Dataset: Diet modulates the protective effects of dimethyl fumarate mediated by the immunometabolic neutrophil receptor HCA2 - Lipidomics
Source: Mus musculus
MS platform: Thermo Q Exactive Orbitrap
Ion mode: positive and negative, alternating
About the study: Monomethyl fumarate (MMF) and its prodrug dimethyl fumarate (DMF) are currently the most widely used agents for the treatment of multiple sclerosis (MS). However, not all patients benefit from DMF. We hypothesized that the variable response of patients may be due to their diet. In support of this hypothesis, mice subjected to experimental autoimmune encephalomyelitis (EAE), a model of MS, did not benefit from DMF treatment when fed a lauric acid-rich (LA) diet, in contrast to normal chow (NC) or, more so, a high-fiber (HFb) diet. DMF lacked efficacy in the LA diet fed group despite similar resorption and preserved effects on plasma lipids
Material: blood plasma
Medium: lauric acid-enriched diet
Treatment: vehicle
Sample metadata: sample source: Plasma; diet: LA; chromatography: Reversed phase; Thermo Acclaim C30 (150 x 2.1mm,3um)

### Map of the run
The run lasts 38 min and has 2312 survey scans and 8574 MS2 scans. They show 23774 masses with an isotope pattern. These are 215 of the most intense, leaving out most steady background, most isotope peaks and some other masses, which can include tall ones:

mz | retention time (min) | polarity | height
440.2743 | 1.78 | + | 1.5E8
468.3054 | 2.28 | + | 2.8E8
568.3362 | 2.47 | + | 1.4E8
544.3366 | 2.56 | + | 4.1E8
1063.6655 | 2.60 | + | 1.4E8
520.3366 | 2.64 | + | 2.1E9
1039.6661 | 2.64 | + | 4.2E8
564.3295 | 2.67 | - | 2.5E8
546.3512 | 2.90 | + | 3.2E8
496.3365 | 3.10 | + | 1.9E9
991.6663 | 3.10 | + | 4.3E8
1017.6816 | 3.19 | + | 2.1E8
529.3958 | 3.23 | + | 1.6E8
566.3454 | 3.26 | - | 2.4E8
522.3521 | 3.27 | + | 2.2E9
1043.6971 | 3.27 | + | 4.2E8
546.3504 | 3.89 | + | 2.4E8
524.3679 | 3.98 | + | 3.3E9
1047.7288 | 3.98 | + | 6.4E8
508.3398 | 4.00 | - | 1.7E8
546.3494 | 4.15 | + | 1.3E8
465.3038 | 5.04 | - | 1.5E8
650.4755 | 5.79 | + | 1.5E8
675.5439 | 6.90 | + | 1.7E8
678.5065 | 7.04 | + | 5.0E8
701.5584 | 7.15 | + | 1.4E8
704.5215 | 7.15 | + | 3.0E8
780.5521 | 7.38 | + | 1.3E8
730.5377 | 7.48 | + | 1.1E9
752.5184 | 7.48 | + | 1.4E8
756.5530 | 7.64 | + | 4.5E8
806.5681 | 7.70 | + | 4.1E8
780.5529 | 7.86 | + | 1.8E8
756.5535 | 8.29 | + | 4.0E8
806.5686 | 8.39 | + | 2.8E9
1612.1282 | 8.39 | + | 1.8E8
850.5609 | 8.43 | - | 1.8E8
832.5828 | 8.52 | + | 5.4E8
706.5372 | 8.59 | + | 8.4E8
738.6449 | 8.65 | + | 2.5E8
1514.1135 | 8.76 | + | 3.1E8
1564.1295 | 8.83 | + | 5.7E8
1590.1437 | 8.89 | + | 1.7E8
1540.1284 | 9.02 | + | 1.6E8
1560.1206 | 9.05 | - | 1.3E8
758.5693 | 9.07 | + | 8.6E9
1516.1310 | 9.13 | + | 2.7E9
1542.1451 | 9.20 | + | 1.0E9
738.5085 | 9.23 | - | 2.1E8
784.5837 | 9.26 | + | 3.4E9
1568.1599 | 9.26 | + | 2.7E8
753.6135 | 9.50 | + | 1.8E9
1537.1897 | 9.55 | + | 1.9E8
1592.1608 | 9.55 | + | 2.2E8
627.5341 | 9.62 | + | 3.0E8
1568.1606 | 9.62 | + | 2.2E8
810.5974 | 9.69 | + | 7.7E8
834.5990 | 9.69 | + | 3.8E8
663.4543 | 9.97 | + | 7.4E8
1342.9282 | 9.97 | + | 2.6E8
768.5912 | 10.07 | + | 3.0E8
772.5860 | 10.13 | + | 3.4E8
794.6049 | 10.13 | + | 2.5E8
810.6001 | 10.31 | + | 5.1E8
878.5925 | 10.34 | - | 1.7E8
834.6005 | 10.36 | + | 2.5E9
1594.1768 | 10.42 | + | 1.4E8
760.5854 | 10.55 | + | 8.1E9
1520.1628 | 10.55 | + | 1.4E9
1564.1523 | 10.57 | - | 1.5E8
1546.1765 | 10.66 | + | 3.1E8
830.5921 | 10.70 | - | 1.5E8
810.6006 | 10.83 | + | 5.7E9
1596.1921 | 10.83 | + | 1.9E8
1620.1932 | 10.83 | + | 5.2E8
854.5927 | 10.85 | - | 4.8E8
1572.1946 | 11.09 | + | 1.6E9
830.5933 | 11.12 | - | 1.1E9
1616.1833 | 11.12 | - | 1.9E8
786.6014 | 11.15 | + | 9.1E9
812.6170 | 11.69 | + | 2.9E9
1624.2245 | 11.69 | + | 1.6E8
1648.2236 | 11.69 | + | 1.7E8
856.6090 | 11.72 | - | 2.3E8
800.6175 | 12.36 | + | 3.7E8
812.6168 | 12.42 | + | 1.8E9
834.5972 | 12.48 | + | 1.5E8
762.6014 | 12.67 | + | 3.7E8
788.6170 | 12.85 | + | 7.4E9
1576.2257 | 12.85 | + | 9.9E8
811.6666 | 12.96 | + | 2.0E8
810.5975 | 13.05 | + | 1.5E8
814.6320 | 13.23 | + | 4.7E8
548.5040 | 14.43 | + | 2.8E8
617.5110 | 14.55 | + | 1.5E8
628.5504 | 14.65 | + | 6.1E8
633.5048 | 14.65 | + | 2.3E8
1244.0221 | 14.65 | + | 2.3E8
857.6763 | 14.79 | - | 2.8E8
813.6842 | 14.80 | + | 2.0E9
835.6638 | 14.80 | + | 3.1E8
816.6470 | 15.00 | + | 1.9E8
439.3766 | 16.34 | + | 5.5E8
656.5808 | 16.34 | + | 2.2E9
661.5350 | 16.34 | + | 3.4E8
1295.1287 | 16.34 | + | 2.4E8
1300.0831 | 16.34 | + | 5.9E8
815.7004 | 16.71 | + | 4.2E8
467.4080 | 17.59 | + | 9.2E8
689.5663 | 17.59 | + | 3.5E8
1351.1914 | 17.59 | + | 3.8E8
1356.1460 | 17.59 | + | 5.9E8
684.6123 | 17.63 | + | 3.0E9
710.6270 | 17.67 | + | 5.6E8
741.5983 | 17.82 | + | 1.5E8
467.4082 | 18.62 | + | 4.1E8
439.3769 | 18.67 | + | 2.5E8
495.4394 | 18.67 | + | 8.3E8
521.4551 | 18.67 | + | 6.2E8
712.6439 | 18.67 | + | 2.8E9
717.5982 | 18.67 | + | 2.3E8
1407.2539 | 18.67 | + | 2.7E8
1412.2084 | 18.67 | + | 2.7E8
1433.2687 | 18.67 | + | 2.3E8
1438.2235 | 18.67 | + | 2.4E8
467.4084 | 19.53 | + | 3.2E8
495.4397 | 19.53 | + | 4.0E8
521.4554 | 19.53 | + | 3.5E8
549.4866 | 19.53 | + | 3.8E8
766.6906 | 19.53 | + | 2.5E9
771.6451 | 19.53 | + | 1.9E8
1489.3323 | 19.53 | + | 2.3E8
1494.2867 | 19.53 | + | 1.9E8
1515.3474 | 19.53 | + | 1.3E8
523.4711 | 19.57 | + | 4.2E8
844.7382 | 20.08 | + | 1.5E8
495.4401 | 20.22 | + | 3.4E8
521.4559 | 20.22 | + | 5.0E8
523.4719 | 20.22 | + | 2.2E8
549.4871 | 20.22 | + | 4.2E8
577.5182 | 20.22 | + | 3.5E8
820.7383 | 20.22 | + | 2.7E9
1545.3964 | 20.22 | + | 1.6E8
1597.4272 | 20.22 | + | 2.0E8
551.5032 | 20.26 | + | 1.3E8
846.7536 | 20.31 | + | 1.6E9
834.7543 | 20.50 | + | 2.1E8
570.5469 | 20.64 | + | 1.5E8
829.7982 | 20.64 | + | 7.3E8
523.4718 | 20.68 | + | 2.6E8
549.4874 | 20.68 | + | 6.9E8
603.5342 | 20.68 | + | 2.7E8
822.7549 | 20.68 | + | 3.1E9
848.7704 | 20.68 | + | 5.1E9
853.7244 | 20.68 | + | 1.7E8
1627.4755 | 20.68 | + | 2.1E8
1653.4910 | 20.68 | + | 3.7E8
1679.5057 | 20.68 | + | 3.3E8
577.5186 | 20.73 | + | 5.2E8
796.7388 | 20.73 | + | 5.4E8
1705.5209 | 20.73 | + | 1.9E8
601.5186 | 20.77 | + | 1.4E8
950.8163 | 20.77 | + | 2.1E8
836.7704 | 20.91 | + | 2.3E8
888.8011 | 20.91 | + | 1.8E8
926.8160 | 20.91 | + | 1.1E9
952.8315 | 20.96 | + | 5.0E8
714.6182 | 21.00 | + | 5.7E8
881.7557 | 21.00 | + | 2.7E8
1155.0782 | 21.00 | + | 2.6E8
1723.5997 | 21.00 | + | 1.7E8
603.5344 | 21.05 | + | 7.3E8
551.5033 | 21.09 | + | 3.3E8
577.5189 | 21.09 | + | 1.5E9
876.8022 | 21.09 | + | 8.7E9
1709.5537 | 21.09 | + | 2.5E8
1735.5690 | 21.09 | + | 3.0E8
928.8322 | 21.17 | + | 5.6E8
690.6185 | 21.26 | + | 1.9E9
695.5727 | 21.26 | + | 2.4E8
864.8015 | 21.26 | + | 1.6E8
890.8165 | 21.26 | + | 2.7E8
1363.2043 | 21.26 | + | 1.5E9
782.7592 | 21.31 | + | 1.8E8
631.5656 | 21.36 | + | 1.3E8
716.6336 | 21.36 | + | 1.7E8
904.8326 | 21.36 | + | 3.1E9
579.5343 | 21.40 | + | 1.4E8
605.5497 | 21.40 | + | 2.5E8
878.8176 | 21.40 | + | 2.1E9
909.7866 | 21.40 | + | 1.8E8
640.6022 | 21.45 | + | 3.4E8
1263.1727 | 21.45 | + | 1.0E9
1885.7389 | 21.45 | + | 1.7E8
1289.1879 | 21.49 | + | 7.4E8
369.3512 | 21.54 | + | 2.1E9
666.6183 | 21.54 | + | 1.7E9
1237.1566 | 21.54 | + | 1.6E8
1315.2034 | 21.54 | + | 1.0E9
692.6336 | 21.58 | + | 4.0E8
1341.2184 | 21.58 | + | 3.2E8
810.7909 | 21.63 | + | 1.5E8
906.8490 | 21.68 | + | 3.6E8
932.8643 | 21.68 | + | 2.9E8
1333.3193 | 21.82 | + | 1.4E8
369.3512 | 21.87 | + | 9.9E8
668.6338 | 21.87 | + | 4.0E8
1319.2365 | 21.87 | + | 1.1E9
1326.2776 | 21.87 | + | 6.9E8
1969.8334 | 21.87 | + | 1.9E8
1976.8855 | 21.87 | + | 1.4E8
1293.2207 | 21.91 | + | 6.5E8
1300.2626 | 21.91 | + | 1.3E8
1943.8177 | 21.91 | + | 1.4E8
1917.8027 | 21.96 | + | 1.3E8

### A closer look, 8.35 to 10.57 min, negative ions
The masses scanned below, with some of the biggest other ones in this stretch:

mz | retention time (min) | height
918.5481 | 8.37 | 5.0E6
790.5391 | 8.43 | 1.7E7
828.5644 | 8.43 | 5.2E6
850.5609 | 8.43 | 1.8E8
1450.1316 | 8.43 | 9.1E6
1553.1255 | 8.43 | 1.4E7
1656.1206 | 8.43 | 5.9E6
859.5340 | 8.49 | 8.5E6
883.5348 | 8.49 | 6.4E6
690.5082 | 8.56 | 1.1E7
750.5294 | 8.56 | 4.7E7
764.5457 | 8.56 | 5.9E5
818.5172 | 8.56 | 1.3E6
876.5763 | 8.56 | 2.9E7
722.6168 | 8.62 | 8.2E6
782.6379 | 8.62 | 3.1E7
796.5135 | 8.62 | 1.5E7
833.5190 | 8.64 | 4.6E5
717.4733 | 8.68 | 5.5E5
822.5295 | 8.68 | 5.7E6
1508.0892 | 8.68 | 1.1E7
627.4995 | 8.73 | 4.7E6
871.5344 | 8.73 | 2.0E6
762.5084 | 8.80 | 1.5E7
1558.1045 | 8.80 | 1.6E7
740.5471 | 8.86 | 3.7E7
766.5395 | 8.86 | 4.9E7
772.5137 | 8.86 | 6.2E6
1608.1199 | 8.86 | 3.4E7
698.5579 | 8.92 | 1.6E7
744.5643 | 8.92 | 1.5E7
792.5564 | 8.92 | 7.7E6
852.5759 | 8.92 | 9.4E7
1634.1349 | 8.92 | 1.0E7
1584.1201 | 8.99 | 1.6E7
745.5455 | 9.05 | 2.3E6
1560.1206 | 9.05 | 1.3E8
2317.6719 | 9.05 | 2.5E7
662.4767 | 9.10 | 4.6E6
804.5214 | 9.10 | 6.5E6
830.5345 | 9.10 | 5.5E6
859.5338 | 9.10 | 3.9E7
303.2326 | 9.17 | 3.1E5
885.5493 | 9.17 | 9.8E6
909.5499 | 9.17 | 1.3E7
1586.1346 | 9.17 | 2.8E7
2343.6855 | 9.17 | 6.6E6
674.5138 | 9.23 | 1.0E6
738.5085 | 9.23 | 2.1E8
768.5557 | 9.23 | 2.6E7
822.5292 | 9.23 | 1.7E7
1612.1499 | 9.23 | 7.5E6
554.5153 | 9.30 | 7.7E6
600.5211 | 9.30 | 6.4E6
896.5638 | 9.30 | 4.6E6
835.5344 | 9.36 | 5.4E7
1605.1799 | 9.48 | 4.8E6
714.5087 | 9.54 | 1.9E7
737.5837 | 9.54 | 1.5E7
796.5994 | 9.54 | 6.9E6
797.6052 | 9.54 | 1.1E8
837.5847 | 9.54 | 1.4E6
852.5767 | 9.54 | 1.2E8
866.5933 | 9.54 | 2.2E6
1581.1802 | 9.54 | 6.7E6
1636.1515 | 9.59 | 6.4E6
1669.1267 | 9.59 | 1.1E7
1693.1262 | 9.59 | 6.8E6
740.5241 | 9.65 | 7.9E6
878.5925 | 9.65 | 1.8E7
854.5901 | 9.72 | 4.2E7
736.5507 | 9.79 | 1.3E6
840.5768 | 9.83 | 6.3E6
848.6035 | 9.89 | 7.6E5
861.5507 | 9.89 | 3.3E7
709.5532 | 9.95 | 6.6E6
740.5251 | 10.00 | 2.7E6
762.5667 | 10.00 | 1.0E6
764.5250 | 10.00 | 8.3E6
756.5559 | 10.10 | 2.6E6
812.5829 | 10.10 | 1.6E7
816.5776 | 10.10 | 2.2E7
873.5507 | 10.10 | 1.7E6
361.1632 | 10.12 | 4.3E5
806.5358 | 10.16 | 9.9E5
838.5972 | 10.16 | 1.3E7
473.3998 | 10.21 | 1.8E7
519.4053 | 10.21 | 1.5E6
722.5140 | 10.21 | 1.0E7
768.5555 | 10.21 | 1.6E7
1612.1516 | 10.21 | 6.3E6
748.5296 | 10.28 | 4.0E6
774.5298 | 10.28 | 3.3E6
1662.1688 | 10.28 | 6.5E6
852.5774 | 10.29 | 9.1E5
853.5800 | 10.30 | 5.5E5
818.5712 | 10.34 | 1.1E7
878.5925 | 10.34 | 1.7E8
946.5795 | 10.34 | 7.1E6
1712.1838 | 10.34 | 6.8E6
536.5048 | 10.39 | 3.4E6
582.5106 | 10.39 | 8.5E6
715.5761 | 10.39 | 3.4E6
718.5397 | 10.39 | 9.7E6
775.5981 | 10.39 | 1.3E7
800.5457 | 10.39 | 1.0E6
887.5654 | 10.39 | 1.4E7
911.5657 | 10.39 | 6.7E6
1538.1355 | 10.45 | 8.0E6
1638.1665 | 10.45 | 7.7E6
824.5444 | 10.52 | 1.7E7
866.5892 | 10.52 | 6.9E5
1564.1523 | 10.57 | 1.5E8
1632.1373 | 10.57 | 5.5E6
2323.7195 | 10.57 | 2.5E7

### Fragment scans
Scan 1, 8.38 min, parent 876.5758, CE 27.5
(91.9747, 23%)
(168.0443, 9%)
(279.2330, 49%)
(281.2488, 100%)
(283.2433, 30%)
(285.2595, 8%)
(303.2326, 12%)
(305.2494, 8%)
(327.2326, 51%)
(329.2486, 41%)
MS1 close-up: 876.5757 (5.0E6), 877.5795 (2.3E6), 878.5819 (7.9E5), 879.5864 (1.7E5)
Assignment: Level 3: PC 40:7 | C48H82NO8P | [M+HCOO]-.
Annotated peaks:
- 168.0443 = C4H11NO4P-
- 279.2330 = C18H31O2-
- 281.2488 = C18H33O2-
- 283.2433 = C21H31-
- 285.2595 = C21H33-
- 303.2326 = C20H31O2-
- 305.2494 = C20H33O2-
- 329.2486 = C22H33O2-

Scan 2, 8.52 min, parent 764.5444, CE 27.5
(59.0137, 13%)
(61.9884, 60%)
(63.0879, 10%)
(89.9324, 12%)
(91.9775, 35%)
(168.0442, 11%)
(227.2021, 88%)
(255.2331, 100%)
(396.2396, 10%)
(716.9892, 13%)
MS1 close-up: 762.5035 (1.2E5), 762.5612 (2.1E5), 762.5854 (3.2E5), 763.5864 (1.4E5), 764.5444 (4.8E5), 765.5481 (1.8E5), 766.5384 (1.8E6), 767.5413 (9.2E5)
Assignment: Best ion formula, uncertain: C40H79NO10P-. Class: Glycerophospholipids.
Annotated peaks:
- 59.0137 = C2H3O2-
- 168.0442 = C4H11NO4P-
- 227.2021 = C14H27O2-
- 255.2331 = C16H31O2-
- 396.2396 = C21H34NO6-

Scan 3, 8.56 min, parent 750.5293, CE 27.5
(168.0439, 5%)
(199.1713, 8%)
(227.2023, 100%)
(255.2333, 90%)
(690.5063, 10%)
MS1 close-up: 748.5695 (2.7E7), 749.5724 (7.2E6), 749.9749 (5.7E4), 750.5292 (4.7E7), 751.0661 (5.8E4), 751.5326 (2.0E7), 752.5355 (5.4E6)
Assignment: Comes out with scan 2, and the two masses fit one molecule, C38H76NO8P, as [M+CH3COO]- there and [M+HCOO]- here. Level 3: PC 14:0_16:0 | C38H76NO8P | [M+HCOO]-.
Annotated peaks:
- 168.0439 = C4H11NO4P-
- 199.1713 = C12H23O2-
- 227.2023 = C14H27O2-
- 255.2333 = C16H31O2-
- 690.5063 = C37H73NO8P- (loss of C2H4O2)

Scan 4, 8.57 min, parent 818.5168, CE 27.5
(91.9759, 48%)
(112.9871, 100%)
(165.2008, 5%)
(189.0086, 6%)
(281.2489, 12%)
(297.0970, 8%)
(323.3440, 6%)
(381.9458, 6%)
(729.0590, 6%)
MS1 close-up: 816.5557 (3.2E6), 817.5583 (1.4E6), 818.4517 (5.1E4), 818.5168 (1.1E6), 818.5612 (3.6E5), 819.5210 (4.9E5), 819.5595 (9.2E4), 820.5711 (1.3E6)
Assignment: Comes out with scan 3, and together they fit one molecule, C38H76NO8P, as [M+HCOO]- there and [M+HCOO+HCOONa]- here. The ion is then C40H78NNaO12P-.

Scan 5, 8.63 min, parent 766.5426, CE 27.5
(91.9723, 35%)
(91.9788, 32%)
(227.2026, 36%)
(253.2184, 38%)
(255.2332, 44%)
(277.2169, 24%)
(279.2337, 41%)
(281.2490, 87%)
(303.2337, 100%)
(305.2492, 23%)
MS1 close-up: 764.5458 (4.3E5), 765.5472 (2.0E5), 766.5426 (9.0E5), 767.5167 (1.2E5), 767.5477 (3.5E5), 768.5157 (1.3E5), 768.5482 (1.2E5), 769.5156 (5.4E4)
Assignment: Lipid PE 38:4 (C43H78NO8P, [M-H]-); chains and positions are not fixed.
Annotated peaks:
- 227.2026 = C14H27O2-
- 253.2184 = C16H29O2-
- 255.2332 = C16H31O2-
- 277.2169 = C18H29O2-
- 279.2337 = C18H31O2-
- 281.2490 = C18H33O2-
- 303.2337 = C20H31O2-
- 305.2492 = C20H33O2-

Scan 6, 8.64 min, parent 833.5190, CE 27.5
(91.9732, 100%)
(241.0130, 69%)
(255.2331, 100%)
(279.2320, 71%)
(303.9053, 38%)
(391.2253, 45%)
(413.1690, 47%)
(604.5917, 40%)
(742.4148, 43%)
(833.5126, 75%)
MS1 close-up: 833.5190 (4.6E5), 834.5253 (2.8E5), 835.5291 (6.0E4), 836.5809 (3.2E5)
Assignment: Lipid: PI 16:0_18:2 (C43H79O13P, [M-H]-).
Annotated peaks:
- 255.2331 = C16H31O2-
- 279.2320 = C18H31O2-
- 391.2253 = C19H36O6P-
- 833.5126 = C43H78O13P- precursor

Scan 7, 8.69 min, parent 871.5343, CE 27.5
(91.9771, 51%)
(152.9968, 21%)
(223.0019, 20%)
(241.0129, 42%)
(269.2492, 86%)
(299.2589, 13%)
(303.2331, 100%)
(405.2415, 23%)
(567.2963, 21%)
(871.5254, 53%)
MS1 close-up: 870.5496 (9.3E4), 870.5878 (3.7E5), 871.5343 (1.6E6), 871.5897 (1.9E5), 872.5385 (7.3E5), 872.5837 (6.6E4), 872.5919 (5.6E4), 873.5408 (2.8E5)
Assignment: The fragments point to phosphatidylinositol: PI 17:0_20:4, C46H81O13P, [M-H]-.
Annotated peaks:
- 152.9968 = C3H6O5P-
- 223.0019 = C6H8O7P-
- 241.0129 = C6H10O8P-
- 269.2492 = C17H33O2-
- 299.2589 = C18H35O3-
- 303.2331 = C20H31O2-
- 567.2963 = C26H48O11P-

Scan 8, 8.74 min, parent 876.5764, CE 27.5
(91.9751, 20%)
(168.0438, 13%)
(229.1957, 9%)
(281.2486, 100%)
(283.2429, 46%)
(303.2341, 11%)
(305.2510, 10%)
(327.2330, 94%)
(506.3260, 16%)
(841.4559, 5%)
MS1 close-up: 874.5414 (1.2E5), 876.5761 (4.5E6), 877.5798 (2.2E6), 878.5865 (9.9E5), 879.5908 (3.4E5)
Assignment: Ion formula C49H83NO10P-; adduct and structure open.
Annotated peaks:
- 168.0438 = C4H11NO4P-
- 229.1957 = C17H25-
- 281.2486 = C18H33O2-
- 283.2429 = C21H31-
- 303.2341 = C20H31O2-
- 305.2510 = C20H33O2-

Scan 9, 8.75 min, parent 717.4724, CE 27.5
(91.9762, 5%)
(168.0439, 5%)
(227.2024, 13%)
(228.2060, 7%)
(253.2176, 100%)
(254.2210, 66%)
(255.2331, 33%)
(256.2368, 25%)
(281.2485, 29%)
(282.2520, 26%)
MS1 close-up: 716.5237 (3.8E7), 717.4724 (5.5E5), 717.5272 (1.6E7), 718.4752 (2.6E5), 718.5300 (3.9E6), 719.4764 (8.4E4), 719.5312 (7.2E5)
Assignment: Ion formula C38H70O10P-; adduct and structure open.
Annotated peaks:
- 227.2024 = C14H27O2-
- 253.2176 = C16H29O2-
- 255.2331 = C16H31O2-
- 281.2485 = C18H33O2-

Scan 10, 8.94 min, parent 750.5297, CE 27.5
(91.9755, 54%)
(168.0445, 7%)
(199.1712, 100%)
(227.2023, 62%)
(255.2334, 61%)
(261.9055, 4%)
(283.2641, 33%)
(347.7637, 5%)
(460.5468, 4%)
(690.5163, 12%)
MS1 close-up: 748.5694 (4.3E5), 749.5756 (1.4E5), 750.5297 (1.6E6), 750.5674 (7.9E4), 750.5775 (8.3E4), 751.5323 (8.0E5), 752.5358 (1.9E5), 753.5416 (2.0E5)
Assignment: This mass peaks at the same time as that of scan 2, and the two masses fit one molecule, C38H76NO8P, as [M+CH3COO]- there and [M+HCOO]- here. Lipid: PC 30:0 (C38H76NO8P, [M+HCOO]-).
Annotated peaks:
- 168.0445 = C4H11NO4P-
- 199.1712 = C12H23O2-
- 227.2023 = C14H27O2-
- 255.2334 = C16H31O2-
- 283.2641 = C18H35O2-

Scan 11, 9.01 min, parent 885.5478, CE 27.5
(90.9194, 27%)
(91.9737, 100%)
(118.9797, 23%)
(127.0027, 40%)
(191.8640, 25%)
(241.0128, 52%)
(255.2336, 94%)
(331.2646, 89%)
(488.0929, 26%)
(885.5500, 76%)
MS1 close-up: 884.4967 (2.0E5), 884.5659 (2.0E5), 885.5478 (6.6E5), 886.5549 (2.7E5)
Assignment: Lipid: PI 16:0_22:4 (C47H83O13P, [M-H]-).
Annotated peaks:
- 241.0128 = C6H10O8P-
- 255.2336 = C16H31O2-
- 331.2646 = C22H35O2-
- 885.5500 = C47H82O13P- precursor

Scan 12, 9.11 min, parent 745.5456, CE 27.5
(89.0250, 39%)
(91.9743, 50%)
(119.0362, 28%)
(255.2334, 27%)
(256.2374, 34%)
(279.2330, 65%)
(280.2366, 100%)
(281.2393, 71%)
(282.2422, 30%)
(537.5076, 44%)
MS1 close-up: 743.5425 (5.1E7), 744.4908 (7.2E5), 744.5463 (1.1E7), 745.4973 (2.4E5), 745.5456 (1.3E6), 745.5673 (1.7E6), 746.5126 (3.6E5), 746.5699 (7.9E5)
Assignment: By mass alone: 89.0250 C3H5O3-. Often a marker: 89.0250 (lactate); isomers are possible. The spectrum may be mixed.

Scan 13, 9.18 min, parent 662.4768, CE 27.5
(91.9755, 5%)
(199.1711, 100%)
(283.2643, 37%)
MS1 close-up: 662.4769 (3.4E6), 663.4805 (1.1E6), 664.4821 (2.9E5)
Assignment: phosphatidylethanolamine; PE 12:0_18:0; C35H70NO8P; [M-H]-.
Annotated peaks:
- 199.1711 = C12H23O2-
- 283.2643 = C18H35O2-

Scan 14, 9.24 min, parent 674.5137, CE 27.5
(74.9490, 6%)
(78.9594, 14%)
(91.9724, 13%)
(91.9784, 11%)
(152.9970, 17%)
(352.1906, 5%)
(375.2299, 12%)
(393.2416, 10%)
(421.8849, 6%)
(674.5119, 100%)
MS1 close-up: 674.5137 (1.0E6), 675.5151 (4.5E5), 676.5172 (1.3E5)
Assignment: Best ion formula, uncertain: C37H73NO7P-.

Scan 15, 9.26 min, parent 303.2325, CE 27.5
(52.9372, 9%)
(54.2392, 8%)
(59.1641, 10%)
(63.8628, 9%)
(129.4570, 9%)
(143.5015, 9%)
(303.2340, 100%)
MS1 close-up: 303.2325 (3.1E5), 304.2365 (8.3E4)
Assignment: Ion formula C20H31O2-; adduct and structure open. Possibly formed in the source.

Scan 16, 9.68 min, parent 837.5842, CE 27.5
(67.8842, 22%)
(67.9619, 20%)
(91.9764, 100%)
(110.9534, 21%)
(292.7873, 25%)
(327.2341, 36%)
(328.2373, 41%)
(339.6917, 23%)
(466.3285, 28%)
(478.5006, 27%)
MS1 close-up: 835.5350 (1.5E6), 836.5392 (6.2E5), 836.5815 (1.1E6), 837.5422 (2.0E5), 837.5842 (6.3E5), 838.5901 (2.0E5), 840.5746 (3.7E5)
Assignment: Probably PC O-38:6, C46H82NO7P, as [M+HCOO]-. What was isolated is the M+1 isotope of that ion.

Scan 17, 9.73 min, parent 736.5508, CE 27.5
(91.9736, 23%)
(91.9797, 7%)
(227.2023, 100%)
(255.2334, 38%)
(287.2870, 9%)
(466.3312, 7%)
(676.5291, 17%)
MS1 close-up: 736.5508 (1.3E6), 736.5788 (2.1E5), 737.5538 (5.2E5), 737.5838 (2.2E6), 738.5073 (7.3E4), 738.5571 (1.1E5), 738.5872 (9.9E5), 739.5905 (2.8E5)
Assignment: Probably PC O-30:0, C38H78NO7P, as [M+HCOO]-.
Annotated peaks:
- 227.2023 = C14H27O2-
- 255.2334 = C16H31O2-
- 466.3312 = C23H49NO6P-
- 676.5291 = C37H75NO7P- (loss of C2H4O2)

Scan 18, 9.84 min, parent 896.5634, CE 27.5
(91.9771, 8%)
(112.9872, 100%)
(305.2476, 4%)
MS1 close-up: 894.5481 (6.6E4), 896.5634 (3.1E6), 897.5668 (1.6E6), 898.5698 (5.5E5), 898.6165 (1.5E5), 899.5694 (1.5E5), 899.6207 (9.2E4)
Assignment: Best ion formula, uncertain: C48H83NO12P-. This ion alone may not settle the call.
Annotated peaks:
- 112.9872 = C4HO4-
- 305.2476 = C20H33O2-

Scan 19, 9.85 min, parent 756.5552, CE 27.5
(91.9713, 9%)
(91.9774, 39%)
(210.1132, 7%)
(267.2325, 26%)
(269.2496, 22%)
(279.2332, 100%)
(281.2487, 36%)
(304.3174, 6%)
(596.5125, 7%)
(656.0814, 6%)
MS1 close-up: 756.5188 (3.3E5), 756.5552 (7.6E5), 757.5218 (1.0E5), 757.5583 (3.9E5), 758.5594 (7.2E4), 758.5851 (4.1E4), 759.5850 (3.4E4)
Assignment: Ion formula C42H79NO8P-; adduct and structure open. Class: Glycerophospholipids.
Annotated peaks:
- 210.1132 = C11H16NO3-
- 267.2325 = C17H31O2-
- 269.2496 = C17H33O2-
- 279.2332 = C18H31O2-
- 281.2487 = C18H33O2-

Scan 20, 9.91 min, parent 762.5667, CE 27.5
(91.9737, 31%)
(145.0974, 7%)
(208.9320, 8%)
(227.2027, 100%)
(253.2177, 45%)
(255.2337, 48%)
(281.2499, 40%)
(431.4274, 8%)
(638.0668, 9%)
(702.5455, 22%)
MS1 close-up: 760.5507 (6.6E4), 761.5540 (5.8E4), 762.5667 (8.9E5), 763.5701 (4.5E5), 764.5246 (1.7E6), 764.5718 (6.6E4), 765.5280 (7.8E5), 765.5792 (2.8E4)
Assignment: Ion C41H81NO9P-, likely [M+HCOO]- of C40H80NO7P; structure open. Class: Glycerophospholipids.
Annotated peaks:
- 227.2027 = C14H27O2-
- 253.2177 = C16H29O2-
- 255.2337 = C16H31O2-
- 281.2499 = C18H33O2-
- 431.4274 = C30H55O-
- 702.5455 = C39H77NO7P- (loss of C2H4O2)

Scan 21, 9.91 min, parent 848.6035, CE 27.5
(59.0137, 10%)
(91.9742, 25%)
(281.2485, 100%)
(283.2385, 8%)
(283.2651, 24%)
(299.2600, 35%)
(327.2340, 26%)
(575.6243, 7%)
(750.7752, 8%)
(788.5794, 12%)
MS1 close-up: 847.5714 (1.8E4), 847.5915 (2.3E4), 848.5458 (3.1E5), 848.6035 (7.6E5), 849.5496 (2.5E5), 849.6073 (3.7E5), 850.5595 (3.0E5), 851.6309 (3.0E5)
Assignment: By mass alone: 59.0137 C2H3O2-.

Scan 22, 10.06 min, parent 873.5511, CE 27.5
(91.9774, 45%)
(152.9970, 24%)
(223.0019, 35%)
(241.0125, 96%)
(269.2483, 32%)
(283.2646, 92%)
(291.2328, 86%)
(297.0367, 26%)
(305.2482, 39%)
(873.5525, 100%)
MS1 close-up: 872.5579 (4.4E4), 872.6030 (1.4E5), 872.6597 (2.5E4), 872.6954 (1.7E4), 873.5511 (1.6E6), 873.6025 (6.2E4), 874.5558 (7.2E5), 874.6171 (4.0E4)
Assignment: PI 37:3, C46H83O13P, [M-H]-; phosphatidylinositol by its class-specific fragments.
Annotated peaks:
- 152.9970 = C3H6O5P-
- 223.0019 = C6H8O7P-
- 241.0125 = C6H10O8P-
- 269.2483 = C17H33O2-
- 283.2646 = C18H35O2-
- 291.2328 = C19H31O2-
- 305.2482 = C20H33O2-
- 873.5525 = C46H82O13P- precursor

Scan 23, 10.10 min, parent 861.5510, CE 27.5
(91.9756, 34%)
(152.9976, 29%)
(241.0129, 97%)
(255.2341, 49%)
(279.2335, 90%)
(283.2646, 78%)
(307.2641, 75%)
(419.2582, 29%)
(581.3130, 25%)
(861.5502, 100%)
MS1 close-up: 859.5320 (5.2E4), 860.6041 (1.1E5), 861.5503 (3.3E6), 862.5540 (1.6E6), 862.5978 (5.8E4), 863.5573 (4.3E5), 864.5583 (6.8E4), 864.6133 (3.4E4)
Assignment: Fragments are those of a phosphatidylinositol. Mass fits PI 36:2, C45H83O13P, as [M-H]-. Only the total of carbons and double bonds is known.
Annotated peaks:
- 152.9976 = C3H6O5P-
- 241.0129 = C6H10O8P-
- 255.2341 = C16H31O2-
- 279.2335 = C18H31O2-
- 283.2646 = C18H35O2-
- 307.2641 = C20H35O2-
- 581.3130 = C27H50O11P-
- 861.5502 = C45H82O13P- precursor

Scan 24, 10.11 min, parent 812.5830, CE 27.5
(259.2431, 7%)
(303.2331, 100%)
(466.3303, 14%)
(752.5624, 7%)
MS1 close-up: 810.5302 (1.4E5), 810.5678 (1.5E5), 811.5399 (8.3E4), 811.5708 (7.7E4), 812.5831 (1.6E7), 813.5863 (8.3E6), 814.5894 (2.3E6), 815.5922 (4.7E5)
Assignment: Tentatively the lipid PC O-36:4 (C44H82NO7P, [M+HCOO]-).
Annotated peaks:
- 259.2431 = C19H31-
- 303.2331 = C20H31O2-
- 466.3303 = C23H49NO6P-
- 752.5624 = C43H79NO7P- (loss of C2H4O2)

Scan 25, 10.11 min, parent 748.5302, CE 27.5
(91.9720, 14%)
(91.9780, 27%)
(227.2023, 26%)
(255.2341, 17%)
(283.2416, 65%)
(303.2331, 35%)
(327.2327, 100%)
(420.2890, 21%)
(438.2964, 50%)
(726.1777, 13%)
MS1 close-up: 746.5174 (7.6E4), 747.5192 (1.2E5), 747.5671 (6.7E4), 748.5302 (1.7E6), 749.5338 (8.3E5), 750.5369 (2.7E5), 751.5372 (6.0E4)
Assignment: Ion formula C43H75NO7P-; adduct and structure open.
Annotated peaks:
- 227.2023 = C14H27O2-
- 255.2341 = C16H31O2-
- 283.2416 = C21H31-
- 303.2331 = C20H31O2-
- 420.2890 = C21H43NO5P-

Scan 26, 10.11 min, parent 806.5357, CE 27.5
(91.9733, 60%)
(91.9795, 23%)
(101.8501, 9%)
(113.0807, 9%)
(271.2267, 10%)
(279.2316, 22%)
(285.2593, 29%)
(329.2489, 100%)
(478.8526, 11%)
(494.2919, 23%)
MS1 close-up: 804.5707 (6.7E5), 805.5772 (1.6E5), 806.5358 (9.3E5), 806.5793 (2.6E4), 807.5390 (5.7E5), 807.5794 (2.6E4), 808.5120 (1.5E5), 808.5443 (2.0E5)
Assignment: Best ion formula, uncertain: C45H77NO9P-.
Chance of each structure for C45H78NO9P [M-H]-:
- CCCCCC=CCC=CCC=CCC=CCC=CCCC(=O)OCC(COP(=O)(O)OCCNC(=O)CCCCC)OC(=O)CCCCCCCCCCC, p=5%
- CCCCCC=CCC=CCC=CCC=CCC=CCCC(=O)OCC(COP(=O)(O)OCCNC(=O)CCCCCCCCC)OC(=O)CCCCCCC, p=5%
- CCCCCC=CCC=CCC=CCC=CCC=CCCC(=O)OCC(COP(=O)(O)OCCNC(=O)CCCCCCC)OC(=O)CCCCCCCCC, p=5%
- something else, p=85%
Annotated peaks:
- 271.2267 = C16H31O3-
- 279.2316 = C18H31O2-
- 285.2593 = C21H33-
- 329.2489 = C22H33O2-
- 494.2919 = C23H45NO8P-

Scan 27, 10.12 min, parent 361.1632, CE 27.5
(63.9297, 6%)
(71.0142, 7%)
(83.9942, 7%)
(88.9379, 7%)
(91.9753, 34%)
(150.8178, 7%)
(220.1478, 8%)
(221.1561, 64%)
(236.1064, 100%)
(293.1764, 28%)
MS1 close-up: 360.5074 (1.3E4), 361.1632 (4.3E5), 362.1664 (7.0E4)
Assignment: Ion C18H26NaO6-, likely [M-H+HCOONa]- of C17H26O4; structure open. This ion alone may not settle the call.
Annotated peaks:
- 71.0142 = C3H3O2-
- 221.1561 = C14H21O2-

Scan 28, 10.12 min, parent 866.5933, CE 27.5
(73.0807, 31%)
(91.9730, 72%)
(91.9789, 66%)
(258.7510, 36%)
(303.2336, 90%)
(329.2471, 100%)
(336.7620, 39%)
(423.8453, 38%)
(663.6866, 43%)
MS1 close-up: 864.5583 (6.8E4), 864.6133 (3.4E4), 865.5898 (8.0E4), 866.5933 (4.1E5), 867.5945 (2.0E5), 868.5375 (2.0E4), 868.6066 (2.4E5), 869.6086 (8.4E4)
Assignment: Ion formula C48H85NO10P-; adduct and structure open. A better scan would help confirm this. Much of the strong signal is not assigned to this ion.

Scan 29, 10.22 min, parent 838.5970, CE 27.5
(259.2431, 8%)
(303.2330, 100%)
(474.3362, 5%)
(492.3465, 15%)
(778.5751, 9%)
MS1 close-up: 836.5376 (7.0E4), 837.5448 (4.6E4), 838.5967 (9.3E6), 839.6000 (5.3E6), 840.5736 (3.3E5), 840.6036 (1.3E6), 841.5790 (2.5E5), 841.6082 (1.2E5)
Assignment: Ion C47H85NO9P-, likely [M+HCOO]- of C46H84NO7P; structure open.
Annotated peaks:
- 259.2431 = C19H31-
- 303.2330 = C20H31O2-
- 474.3362 = C25H49NO5P-
- 492.3465 = C25H51NO6P-
- 778.5751 = C45H81NO7P- (loss of C2H4O2)

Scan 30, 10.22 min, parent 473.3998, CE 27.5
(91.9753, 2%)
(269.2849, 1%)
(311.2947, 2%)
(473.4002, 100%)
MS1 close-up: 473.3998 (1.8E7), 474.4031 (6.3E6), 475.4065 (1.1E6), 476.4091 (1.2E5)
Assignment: Ion C31H53O3-, likely [M-H]- of C31H54O3; structure open.
Chance of each structure for C31H54O3 [M-H]-:
- octadecyl 3-(3-tert-butyl-4-hydroxyphenyl)propanoate, CCCCCCCCCCCCCCCCCCOC(=O)CCc1ccc(O)c(C(C)(C)C)c1, p=23%
- octadecyl 3-(3-butan-2-yl-4-hydroxyphenyl)propanoate, CCCCCCCCCCCCCCCCCCOC(=O)CCc1ccc(O)c(C(C)CC)c1, p=9%
- octadecyl 3-(2-tert-butyl-4-hydroxyphenyl)propanoate, CCCCCCCCCCCCCCCCCCOC(=O)CCc1ccc(O)cc1C(C)(C)C, p=5%
- octadecyl 3-(3-butyl-4-hydroxyphenyl)propanoate, CCCCCCCCCCCCCCCCCCOC(=O)CCc1ccc(O)c(CCCC)c1, p=3%
- something else, p=60%
Annotated peaks:
- 269.2849 = C18H37O-
- 311.2947 = C20H39O2-
- 473.4002 = C31H53O3- precursor

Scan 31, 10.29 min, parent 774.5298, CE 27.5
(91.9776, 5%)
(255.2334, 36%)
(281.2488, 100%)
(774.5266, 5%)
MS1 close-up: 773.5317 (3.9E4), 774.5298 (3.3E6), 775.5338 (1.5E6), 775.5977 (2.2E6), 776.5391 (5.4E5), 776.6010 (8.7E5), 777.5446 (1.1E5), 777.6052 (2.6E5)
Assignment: Tentatively the lipid PC 32:2 (C40H76NO8P, [M+HCOO]-). The call may need more than this one scan.
Annotated peaks:
- 255.2334 = C16H31O2-
- 281.2488 = C18H33O2-
- 774.5266 = C41H77NO10P- precursor

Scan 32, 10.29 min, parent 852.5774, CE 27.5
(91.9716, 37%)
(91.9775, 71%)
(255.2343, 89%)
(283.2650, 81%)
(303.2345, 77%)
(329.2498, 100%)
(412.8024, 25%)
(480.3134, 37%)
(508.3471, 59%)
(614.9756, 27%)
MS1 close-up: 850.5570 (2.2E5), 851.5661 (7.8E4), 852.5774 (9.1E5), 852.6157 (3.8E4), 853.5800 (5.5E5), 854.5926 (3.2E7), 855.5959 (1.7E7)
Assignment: Tentatively the lipid PC 38:5 (C46H82NO8P, [M+HCOO]-).
Annotated peaks:
- 255.2343 = C16H31O2-
- 283.2650 = C18H35O2-
- 303.2345 = C20H31O2-
- 329.2498 = C22H33O2-
- 480.3134 = C23H47NO7P-

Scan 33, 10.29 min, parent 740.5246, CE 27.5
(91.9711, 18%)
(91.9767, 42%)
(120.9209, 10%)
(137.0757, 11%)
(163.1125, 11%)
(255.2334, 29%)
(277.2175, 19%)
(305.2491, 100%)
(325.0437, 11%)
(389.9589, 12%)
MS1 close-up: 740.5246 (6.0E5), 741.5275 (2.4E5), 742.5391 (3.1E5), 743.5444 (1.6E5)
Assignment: Ion C41H75NO8P-, likely [M-H]- of C41H76NO8P; structure open. Class: Glycerophospholipids.
Annotated peaks:
- 163.1125 = C11H15O-
- 255.2334 = C16H31O2-
- 277.2175 = C18H29O2-
- 305.2491 = C20H33O2-

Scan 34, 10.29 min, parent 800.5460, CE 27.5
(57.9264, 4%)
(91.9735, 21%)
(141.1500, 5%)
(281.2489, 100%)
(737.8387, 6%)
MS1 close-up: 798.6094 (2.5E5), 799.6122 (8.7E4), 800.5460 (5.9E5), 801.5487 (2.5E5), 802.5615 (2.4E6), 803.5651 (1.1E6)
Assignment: Best ion formula, uncertain: C43H79NO10P-.
Chance of each structure for C43H80NO10P [M-H]-:
- CCCCCCCCC=CCCCCCCCC(=O)OCC(COP(=O)(O)OCC(N)C(=O)OC)OC(=O)CCCCCCCC=CCCCCCCCC, p=24%
- something else, p=76%
Annotated peaks:
- 281.2489 = C18H33O2-

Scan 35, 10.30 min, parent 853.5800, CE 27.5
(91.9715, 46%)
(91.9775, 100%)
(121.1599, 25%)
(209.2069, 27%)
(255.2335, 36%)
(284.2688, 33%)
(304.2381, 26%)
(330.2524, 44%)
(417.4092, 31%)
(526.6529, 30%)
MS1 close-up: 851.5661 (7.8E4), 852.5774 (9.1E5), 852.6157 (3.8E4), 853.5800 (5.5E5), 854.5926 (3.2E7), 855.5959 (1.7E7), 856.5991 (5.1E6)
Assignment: Best ion formula, uncertain: C47H83NO10P-. What was isolated is the M+1 isotope of that ion.

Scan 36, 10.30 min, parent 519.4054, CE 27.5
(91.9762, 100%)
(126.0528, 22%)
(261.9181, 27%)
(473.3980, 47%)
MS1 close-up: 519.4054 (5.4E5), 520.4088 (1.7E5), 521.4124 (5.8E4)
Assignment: Elutes with scan 30, and the two masses fit one molecule, C31H54O3, as [M-H]- there and [M+HCOO]- here. So this ion is probably C32H55O5-.
Annotated peaks:
- 473.3980 = C31H53O3- (loss of CH2O2)

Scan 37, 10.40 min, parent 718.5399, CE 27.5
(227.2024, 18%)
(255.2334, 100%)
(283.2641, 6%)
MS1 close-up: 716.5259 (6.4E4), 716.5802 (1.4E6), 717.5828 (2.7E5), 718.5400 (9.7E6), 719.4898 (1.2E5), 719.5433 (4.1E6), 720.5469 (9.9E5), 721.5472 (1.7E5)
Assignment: Probably PE 34:0, C39H78NO8P, as [M-H]-.
Annotated peaks:
- 227.2024 = C14H27O2-
- 255.2334 = C16H31O2-
- 283.2641 = C18H35O2-

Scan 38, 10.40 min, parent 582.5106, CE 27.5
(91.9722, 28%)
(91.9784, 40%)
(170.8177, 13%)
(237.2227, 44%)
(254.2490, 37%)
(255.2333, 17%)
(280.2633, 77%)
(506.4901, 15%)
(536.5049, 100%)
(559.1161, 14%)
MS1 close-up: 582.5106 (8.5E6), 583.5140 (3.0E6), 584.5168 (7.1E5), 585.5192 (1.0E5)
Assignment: Ion formula C35H68NO5-; adduct and structure open. Class: Sphingolipids.
Annotated peaks:
- 237.2227 = C16H29O-
- 254.2490 = C16H32NO-
- 255.2333 = C16H31O2-
- 280.2633 = C18H34NO-
- 536.5049 = C34H66NO3- (loss of CH2O2)

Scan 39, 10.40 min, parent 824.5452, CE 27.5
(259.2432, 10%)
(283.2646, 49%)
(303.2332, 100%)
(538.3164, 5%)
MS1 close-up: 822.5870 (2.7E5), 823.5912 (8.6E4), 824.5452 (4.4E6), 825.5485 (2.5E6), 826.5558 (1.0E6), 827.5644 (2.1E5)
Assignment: Ion C45H79NO10P-, likely [M-H]- of C45H80NO10P; structure open.
Chance of each structure for C45H80NO10P [M-H]-:
- CCCCCC=CCC=CCC=CCC=CCCCC(=O)OC(COC(=O)CCCCCCCCCCCCCCCCC)COP(=O)(O)OCCNCC(=O)O, p=9%
- CCCCCC=CCC=CCC=CCC=CCCCC(=O)OC(COC(=O)CCCCCCCCCCCCCCCCC)COP(=O)(O)OCCNC(=O)OC (in silico), p=3%
- something else, p=88%
Annotated peaks:
- 259.2432 = C19H31-
- 283.2646 = C18H35O2-
- 303.2332 = C20H31O2-
- 538.3164 = C25H49NO9P-

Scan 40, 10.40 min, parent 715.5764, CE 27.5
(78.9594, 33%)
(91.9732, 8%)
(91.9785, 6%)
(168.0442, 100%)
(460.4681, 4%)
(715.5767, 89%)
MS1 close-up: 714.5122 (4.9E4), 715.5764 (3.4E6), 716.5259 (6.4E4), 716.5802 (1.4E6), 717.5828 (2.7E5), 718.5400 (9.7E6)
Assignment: Probably SM 35:1;O2, C40H81N2O6P, as [M-H]-.
Annotated peaks:
- 78.9594 = O3P-
- 168.0442 = C4H11NO4P-
- 715.5767 = C40H80N2O6P- precursor

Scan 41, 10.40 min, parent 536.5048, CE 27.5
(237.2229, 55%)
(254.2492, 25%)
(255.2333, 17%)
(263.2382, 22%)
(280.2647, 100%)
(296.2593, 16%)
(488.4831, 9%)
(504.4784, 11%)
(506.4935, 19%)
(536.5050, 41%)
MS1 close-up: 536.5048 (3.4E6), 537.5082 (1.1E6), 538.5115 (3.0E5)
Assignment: Appears at about the same time as scan 38, whose fragments include this mass, so it may be a piece formed before the scan. Without that clue: C34H67NO3, seen as [M-H]-: Cer 34:1;O2.
Annotated peaks:
- 237.2229 = C16H29O-
- 254.2492 = C16H32NO-
- 255.2333 = C16H31O2-
- 263.2382 = C18H31O-
- 280.2647 = C18H34NO-
- 296.2593 = C18H34NO2-
- 488.4831 = C33H62NO- (loss of CH4O2)
- 504.4784 = C33H62NO2- (loss of CH4O)
- 506.4935 = C33H64NO2- (loss of CH2O)
- 536.5050 = C34H66NO3- precursor

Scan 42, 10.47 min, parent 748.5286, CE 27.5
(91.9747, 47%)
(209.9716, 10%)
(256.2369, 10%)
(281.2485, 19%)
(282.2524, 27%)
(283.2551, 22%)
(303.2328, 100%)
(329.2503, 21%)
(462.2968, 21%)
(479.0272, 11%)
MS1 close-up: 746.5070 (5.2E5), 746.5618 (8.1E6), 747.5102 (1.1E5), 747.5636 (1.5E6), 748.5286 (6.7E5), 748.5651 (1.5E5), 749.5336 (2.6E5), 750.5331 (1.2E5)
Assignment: Ion C43H75NO7P-, likely [M-H]- of C43H76NO7P; structure open.
Annotated peaks:
- 281.2485 = C18H33O2-
- 303.2328 = C20H31O2-
- 329.2503 = C22H33O2-
- 462.2968 = C23H45NO6P-

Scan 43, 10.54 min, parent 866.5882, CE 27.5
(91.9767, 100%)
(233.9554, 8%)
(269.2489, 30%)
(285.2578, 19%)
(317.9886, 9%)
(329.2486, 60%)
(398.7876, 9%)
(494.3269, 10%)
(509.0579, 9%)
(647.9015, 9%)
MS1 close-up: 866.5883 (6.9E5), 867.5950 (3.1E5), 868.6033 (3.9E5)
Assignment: Best ion formula, uncertain: C48H85NO10P-.
Annotated peaks:
- 269.2489 = C17H33O2-
- 285.2578 = C21H33-
- 329.2486 = C22H33O2-
- 494.3269 = C24H49NO7P-

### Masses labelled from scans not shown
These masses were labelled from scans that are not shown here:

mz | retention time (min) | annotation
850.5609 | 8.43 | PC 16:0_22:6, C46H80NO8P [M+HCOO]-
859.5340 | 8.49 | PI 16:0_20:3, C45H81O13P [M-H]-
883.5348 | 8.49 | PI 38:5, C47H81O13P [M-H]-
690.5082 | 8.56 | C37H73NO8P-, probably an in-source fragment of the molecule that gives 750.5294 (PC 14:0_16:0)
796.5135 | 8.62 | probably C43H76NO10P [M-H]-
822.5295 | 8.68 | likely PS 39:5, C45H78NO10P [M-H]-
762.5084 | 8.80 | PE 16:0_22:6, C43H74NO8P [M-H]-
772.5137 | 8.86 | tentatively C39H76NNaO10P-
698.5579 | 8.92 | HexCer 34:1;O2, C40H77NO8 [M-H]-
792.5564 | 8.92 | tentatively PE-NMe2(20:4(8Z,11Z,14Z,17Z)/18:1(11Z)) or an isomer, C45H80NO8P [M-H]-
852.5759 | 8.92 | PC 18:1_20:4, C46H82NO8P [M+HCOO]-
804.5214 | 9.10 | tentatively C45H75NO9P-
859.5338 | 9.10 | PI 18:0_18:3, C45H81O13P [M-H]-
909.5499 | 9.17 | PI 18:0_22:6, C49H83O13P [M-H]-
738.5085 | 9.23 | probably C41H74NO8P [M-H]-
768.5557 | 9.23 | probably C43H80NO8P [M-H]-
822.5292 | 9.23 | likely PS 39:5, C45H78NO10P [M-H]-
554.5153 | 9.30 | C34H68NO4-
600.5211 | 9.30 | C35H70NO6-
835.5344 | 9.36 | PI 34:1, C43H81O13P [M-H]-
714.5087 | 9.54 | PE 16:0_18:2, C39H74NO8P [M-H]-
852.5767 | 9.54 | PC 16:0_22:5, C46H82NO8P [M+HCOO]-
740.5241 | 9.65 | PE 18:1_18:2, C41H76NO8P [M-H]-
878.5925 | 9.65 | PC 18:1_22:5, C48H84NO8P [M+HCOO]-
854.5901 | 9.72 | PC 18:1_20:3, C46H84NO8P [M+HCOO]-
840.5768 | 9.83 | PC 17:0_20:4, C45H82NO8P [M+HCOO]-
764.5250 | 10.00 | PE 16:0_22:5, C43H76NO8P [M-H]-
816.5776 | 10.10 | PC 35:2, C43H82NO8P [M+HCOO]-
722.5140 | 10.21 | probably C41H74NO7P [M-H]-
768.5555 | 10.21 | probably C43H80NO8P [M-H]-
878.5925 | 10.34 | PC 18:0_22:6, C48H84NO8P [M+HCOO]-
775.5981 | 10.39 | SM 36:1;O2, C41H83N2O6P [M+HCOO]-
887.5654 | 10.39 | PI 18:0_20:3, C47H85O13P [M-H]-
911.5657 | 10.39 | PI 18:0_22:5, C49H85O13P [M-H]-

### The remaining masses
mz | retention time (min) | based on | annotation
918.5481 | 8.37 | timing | probably [M+HCOO+HCOONa]- of the molecule that gives 850.5609 (PC 16:0_22:6)
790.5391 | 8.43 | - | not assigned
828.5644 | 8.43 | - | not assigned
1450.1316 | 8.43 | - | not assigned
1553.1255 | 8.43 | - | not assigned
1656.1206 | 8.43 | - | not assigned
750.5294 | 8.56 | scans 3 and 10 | PC 14:0_16:0, C38H76NO8P [M+HCOO]-
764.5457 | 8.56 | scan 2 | tentatively C40H79NO10P-
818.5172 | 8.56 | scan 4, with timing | probably [M+HCOO+HCOONa]- of the molecule that gives 750.5294 (PC 14:0_16:0)
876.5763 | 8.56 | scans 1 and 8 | PC 40:7, C48H82NO8P [M+HCOO]-
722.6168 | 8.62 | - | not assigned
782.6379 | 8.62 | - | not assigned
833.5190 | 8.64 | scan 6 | PI 16:0_18:2, C43H79O13P [M-H]-
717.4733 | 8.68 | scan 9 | C38H70O10P-
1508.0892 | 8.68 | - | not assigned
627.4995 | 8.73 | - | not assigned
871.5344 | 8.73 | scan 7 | PI 17:0_20:4, C46H81O13P [M-H]-
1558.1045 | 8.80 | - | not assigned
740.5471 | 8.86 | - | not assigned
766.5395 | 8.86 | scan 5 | PE 38:4, C43H78NO8P [M-H]-
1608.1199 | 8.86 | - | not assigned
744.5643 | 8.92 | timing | probably [M+HCOO]- of the molecule that gives 698.5579 (HexCer 34:1;O2)
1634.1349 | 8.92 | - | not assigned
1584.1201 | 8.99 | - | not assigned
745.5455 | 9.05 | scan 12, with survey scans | probably an isotope peak of 742.5394
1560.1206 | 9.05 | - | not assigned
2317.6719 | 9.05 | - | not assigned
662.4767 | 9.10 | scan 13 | PE 12:0_18:0, C35H70NO8P [M-H]-
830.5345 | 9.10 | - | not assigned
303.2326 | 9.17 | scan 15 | probably C20H31O2-
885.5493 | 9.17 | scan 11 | PI 16:0_22:4, C47H83O13P [M-H]-
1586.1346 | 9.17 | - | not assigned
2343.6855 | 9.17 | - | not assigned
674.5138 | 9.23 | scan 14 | tentatively C37H73NO7P-
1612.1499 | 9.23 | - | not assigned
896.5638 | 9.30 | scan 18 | tentatively C48H83NO12P-
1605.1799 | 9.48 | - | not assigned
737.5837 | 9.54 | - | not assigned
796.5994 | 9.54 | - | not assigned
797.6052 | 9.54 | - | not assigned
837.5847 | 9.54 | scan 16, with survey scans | probably an isotope peak of 836.5814
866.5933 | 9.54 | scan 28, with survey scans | probably an isotope peak of 865.5921, and not the ion that its scan alone suggests
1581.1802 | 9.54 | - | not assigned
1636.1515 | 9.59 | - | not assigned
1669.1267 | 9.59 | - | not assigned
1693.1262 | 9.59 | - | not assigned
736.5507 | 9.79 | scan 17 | likely PC O-30:0, C38H78NO7P [M+HCOO]-
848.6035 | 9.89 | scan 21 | not assigned
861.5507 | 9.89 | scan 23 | PI 36:2, C45H83O13P [M-H]-
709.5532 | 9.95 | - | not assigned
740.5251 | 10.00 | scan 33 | probably C41H76NO8P [M-H]-
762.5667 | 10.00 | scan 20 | probably C40H80NO7P [M+HCOO]-
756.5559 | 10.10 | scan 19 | C42H79NO8P-
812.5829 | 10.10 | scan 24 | tentatively PC O-36:4, C44H82NO7P [M+HCOO]-
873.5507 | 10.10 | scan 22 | PI 37:3, C46H83O13P [M-H]-
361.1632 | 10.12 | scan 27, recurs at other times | probably C17H26O4 [M-H+HCOONa]- (perhaps background, or a peak's tail)
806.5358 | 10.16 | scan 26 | tentatively C45H77NO9P-
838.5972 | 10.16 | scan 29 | probably C46H84NO7P [M+HCOO]-
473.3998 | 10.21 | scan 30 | probably C31H54O3 [M-H]-
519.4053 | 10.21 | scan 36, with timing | probably [M+HCOO]- of the molecule that gives 473.3998 (C31H54O3)
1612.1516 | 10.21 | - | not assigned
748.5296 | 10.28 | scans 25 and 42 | probably C43H76NO7P [M-H]-
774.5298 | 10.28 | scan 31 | tentatively PC 32:2, C40H76NO8P [M+HCOO]-
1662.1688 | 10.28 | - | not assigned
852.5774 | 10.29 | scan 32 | tentatively PC 38:5, C46H82NO8P [M+HCOO]-
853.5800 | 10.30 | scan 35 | perhaps an isotope peak of C47H83NO10P-
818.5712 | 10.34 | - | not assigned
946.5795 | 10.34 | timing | probably [M+HCOO+HCOONa]- of the molecule that gives 878.5925 (PC 18:0_22:6)
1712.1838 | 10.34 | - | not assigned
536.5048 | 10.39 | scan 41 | putatively Cer 34:1;O2, C34H67NO3 [M-H]-
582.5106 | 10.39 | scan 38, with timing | probably [M+HCOO]- of the molecule that gives 536.5048 (putatively Cer 34:1;O2)
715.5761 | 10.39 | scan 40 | likely SM 35:1;O2, C40H81N2O6P [M-H]-
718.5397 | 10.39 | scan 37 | likely PE 34:0, C39H78NO8P [M-H]-
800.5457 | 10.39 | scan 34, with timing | tentatively C43H79NO10P-, though it may just be [M-H+CH3COONa]- of the molecule that gives 718.5397 (likely PE 34:0)
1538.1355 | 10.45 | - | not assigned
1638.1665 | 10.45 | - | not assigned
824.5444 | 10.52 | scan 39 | probably C45H80NO10P [M-H]-
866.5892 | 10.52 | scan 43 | tentatively C48H85NO10P-
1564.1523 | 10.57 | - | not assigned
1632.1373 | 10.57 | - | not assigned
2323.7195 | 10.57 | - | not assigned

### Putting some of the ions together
- At 8.43 min, 2 masses probably come from one molecule, PC 16:0_22:6 (C46H80NO8P): 850.5609 [M+HCOO]- and 918.5481 [M+HCOO+HCOONa]-.
- At 8.56 min, 3 masses probably come from one molecule, PC 14:0_16:0 (C38H76NO8P): 750.5294 [M+HCOO]-, 818.5172 [M+HCOO+HCOONa]- and 690.5082 fragment.
- At 8.92 min, 2 masses probably come from one molecule, HexCer 34:1;O2 (C40H77NO8): 698.5579 [M-H]- and 744.5643 [M+HCOO]-.
- At 10.21 min, 2 masses probably come from one molecule, C31H54O3: 473.3998 [M-H]- and 519.4053 [M+HCOO]-.
- At 10.34 min, 2 masses probably come from one molecule, PC 18:0_22:6 (C48H84NO8P): 878.5925 [M+HCOO]- and 946.5795 [M+HCOO+HCOONa]-.
- At 10.39 min, 2 masses probably come from one molecule, putatively Cer 34:1;O2 (C34H67NO3): 536.5048 [M-H]- and 582.5106 [M+HCOO]-.